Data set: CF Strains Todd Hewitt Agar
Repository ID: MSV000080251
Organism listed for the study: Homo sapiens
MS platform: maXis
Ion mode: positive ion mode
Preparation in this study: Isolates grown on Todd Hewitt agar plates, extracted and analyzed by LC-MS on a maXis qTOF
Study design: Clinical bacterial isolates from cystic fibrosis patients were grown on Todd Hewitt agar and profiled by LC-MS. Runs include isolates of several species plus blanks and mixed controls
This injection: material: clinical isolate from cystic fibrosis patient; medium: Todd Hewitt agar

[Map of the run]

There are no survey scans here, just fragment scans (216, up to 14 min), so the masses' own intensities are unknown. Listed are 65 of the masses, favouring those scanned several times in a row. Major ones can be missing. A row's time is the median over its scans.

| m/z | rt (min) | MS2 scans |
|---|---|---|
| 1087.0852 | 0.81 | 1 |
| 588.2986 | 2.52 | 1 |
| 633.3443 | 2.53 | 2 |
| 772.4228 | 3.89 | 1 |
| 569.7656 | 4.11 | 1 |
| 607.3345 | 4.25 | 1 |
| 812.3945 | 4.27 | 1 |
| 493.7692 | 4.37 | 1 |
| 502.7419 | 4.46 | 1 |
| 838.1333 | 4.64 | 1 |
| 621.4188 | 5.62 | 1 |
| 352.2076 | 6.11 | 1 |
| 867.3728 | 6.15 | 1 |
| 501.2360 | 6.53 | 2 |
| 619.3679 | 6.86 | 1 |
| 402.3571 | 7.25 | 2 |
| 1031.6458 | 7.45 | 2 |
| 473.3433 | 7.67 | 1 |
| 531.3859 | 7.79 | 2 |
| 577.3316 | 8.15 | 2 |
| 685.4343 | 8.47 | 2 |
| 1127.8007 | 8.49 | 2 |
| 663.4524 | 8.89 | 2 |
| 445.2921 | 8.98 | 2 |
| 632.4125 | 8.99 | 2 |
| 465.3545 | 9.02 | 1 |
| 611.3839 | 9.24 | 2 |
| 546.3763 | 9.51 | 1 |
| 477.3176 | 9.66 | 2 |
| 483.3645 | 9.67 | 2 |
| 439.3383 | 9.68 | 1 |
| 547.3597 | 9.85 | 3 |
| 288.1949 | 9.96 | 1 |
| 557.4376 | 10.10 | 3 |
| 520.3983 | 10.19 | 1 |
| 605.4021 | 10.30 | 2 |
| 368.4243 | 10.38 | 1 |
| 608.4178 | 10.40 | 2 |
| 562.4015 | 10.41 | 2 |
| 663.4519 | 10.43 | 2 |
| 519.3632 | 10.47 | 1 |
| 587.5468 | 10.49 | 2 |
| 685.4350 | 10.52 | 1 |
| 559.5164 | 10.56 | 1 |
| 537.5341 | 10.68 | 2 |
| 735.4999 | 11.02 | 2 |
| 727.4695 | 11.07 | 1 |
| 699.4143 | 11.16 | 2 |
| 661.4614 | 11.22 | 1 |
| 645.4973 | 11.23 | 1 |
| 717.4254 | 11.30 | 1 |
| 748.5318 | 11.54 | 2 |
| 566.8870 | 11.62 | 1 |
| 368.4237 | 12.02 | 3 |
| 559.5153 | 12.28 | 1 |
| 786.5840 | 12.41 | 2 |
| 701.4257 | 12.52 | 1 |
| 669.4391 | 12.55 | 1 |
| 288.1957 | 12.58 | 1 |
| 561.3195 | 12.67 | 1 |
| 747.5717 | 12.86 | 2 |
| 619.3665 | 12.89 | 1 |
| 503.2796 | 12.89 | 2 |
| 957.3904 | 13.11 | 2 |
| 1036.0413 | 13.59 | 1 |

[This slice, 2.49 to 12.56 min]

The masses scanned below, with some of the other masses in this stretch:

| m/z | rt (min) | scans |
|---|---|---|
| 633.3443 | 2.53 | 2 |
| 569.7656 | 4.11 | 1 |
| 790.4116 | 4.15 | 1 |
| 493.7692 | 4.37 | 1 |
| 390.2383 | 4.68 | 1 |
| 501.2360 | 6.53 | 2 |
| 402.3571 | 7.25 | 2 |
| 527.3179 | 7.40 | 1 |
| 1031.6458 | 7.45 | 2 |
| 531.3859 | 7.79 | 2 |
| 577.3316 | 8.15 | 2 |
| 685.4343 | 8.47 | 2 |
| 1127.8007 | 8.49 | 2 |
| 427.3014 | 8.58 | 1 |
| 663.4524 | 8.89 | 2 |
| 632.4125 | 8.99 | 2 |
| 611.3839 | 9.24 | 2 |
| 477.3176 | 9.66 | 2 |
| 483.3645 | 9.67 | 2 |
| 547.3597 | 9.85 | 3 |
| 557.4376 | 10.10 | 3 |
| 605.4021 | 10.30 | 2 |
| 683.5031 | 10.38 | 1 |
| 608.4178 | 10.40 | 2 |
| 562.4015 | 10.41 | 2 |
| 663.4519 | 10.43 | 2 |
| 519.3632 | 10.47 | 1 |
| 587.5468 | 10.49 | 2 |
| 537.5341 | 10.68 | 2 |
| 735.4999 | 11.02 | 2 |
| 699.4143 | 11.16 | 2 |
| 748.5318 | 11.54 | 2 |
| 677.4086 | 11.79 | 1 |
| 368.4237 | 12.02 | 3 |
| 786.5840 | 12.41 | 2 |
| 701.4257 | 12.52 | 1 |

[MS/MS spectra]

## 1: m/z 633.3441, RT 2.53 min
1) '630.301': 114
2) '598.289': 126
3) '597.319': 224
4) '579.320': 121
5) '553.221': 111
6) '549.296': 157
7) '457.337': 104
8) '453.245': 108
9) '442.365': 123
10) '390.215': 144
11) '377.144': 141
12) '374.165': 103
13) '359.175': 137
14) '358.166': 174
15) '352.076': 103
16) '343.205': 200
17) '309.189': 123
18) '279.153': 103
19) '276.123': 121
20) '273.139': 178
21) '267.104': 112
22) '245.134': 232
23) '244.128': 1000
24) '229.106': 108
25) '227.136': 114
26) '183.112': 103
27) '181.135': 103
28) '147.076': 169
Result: Mass differences fit 2 H2O to 597.319.

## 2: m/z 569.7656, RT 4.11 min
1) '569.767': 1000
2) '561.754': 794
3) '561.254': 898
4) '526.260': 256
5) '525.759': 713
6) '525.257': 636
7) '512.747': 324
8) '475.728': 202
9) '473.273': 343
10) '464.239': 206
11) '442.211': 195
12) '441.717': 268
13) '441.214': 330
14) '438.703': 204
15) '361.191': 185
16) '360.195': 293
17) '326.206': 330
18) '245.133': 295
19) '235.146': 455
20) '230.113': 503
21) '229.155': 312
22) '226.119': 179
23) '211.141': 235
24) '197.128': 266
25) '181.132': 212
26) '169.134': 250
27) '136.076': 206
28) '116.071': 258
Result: By mass alone: 169.134 C9H17N2O+, 136.076 C8H10NO+, 116.071 C5H10NO2+.

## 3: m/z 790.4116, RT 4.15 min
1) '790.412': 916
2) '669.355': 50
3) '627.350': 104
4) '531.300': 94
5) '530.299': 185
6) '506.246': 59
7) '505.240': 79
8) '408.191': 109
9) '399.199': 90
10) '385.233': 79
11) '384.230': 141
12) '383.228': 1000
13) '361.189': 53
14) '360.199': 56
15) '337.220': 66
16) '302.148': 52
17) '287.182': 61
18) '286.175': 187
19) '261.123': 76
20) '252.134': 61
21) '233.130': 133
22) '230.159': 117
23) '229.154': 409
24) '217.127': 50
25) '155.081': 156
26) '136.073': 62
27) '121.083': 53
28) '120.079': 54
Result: Tentatively CCC(C)C(NC(=O)C1CCCN1C(=O)CNC(=O)C1CCCN1C(=O)C(Cc1ccccc1)NC(=O)C1CCCN1C(=O)C(N)Cc1ccc(O)cc1)C(=O)O or a related isomer (C41H55N7O9, [M+H]+). Estimated probability 0.70.
Fragment ions: m/z 155.081 C7H11N2O2+; m/z 229.154 C11H21N2O3+; m/z 233.130 C13H17N2O2+; m/z 252.134 C12H18N3O3+; m/z 261.123 C14H17N2O3+; m/z 302.148 C16H20N3O3+; m/z 790.412 C41H56N7O9+ (precursor)

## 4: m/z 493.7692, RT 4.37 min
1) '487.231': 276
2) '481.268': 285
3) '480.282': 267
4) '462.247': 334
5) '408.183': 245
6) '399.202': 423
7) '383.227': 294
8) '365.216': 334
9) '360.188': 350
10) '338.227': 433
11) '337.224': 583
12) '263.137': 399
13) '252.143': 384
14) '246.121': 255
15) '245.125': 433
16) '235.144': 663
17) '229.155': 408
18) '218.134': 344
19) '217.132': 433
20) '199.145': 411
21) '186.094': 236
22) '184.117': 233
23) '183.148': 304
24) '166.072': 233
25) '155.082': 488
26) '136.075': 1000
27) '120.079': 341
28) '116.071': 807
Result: By mass alone: 116.071 C5H10NO2+.

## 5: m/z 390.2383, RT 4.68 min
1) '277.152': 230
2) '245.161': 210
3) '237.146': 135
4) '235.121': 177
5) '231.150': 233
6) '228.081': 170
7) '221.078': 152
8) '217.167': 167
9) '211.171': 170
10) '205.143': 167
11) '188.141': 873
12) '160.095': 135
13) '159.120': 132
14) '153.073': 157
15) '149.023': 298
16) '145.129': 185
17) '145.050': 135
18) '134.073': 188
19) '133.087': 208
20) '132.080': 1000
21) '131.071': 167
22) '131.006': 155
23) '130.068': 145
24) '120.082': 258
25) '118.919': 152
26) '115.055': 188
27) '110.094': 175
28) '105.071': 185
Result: By mass alone: 120.082 C8H10N+, 115.055 C9H7+, 105.071 C8H9+. Tentative formulas, best first: C21H32N3O4+ 0.16.

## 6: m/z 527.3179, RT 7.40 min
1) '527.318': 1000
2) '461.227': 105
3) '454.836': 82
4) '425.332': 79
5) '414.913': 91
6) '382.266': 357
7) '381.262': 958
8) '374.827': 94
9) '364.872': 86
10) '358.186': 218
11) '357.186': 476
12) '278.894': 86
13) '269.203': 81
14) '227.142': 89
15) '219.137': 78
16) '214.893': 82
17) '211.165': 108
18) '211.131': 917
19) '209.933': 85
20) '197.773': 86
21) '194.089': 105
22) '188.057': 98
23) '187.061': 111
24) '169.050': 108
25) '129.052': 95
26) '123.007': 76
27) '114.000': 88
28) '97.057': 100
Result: [M+Na]+ of C26H48O9; probably Rha-C10-C10, CCCCCCCC(CC(=O)O)OC(=O)CC(CCCCCCC)OC1OC(C)C(O)C(O)C1O or a near isomer. Estimated probability 0.75.
Fragment ions: m/z 129.052 C4H10NaO3+; m/z 169.050 C8H9O4+; m/z 211.165 C11H24NaO2+; m/z 227.142 C16H19O+; m/z 357.186 C16H30NaO7+; m/z 527.318 C26H48NaO9+ (precursor)

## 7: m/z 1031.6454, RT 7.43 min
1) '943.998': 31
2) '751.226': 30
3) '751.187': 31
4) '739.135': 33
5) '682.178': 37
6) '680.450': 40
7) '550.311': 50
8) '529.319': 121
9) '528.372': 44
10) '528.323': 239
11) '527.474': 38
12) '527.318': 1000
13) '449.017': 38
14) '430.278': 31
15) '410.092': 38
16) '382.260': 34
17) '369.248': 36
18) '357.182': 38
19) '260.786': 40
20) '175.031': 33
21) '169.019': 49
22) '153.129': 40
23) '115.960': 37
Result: Elutes with scan 6, and the two masses fit one molecule, C26H48O9, as [M+Na]+ there and [2M+Na]+ here. The ion is then C52H96NaO18+.

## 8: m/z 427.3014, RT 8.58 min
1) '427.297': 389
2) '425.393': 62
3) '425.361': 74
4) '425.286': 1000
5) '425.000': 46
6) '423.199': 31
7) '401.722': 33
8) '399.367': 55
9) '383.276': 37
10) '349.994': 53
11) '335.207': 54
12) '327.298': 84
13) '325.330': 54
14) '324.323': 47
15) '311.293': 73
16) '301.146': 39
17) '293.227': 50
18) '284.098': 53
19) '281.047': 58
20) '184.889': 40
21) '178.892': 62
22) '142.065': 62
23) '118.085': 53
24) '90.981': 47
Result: By mass alone: 142.065 C10H8N+, 118.085 C5H12NO2+.

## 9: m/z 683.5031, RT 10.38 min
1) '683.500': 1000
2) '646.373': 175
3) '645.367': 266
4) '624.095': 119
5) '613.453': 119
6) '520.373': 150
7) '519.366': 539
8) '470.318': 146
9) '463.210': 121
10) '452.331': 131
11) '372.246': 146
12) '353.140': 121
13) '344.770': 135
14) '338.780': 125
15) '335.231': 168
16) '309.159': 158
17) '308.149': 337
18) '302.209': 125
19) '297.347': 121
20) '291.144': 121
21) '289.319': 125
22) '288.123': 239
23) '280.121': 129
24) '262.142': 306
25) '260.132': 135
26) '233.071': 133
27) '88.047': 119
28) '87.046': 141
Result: Ion formula probably C39H72O7P+. Another ion of the same compound would help confirm this.

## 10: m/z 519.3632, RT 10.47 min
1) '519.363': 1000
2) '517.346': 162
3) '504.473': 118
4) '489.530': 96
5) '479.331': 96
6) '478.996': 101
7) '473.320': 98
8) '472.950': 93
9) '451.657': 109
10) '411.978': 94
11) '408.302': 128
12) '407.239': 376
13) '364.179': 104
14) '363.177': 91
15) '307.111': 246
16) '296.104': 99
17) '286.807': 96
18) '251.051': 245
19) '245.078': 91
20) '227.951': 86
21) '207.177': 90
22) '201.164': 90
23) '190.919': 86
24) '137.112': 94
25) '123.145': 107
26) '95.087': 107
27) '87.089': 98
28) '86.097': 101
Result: Mass differences fit C2H6O to 473.320. By mass alone: 86.097 C5H12N+.

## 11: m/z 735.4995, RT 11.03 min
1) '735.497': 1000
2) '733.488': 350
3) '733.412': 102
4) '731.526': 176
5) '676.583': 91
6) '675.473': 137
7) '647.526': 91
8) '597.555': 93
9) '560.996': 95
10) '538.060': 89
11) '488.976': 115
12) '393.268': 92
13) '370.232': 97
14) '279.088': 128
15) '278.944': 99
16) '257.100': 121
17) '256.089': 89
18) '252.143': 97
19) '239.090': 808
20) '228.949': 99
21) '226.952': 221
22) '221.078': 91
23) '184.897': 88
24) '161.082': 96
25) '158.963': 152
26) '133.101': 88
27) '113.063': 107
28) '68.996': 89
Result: Mass differences fit C2H4O2 to 675.473. By mass alone: 133.101 C10H13+.

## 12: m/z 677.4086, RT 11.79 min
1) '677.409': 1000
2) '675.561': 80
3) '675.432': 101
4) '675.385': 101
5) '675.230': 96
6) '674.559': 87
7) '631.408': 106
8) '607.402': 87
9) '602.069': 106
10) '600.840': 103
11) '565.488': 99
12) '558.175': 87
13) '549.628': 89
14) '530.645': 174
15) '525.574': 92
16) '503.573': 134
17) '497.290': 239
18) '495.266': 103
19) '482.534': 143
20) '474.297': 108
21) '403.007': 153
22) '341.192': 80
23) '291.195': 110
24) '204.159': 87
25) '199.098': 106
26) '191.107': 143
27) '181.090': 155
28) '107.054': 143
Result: Unknown.

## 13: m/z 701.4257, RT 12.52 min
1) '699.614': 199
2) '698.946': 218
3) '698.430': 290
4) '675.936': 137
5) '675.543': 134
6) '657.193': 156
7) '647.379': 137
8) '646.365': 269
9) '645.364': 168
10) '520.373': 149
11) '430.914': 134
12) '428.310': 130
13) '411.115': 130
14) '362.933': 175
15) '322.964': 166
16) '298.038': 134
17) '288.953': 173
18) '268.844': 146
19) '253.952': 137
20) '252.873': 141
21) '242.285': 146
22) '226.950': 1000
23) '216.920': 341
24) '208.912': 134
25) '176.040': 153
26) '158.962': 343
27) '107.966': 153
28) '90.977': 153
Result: Mass differences fit C4H8 to 645.364.

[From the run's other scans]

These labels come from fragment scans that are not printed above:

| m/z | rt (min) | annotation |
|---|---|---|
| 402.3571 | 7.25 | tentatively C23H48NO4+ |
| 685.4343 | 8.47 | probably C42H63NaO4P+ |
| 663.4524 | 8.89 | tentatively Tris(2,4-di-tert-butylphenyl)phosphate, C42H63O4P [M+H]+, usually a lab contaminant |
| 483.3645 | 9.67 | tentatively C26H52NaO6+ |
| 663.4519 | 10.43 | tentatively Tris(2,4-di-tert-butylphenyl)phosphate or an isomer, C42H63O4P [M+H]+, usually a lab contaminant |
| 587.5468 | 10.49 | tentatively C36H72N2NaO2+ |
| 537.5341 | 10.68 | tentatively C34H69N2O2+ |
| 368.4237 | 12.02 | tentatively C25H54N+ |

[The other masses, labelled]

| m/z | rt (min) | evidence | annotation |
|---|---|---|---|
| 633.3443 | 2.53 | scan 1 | not assigned |
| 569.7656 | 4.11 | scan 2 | not assigned |
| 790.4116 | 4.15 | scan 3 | tentatively CCC(C)C(NC(=O)C1CCCN1C(=O)CNC(=O)C1CCCN1C(=O)C(Cc1ccccc1)NC(=O)C1CCCN1C(=O)C(N)Cc1ccc(O)cc1)C(=O)O or an isomer, C41H55N7O9 [M+H]+ |
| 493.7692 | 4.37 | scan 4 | not assigned |
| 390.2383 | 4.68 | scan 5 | not assigned |
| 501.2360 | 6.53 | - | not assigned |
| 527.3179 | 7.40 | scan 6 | likely Rha-C10-C10 or an isomer, C26H48O9 [M+Na]+ |
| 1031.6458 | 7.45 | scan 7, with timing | probably [2M+Na]+ of the molecule that gives 527.3179 (likely Rha-C10-C10 or an isomer) |
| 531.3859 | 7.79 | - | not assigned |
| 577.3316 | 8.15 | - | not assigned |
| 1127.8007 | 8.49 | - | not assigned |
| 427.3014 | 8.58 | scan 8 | not assigned |
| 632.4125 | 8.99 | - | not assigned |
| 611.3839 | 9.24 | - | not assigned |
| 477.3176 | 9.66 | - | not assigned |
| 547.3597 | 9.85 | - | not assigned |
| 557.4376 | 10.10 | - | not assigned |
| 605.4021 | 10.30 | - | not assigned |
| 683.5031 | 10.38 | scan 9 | tentatively C39H72O7P+ |
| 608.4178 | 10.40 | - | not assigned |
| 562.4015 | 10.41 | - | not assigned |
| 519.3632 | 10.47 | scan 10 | not assigned |
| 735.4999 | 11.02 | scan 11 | not assigned |
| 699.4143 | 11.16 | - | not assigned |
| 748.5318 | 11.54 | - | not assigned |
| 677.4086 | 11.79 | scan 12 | not assigned |
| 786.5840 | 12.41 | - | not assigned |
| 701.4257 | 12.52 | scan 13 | not assigned |

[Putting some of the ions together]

- At 7.40 min, 2 masses probably come from one molecule, likely Rha-C10-C10 or an isomer (C26H48O9): 527.3179 [M+Na]+ and 1031.6458 [2M+Na]+.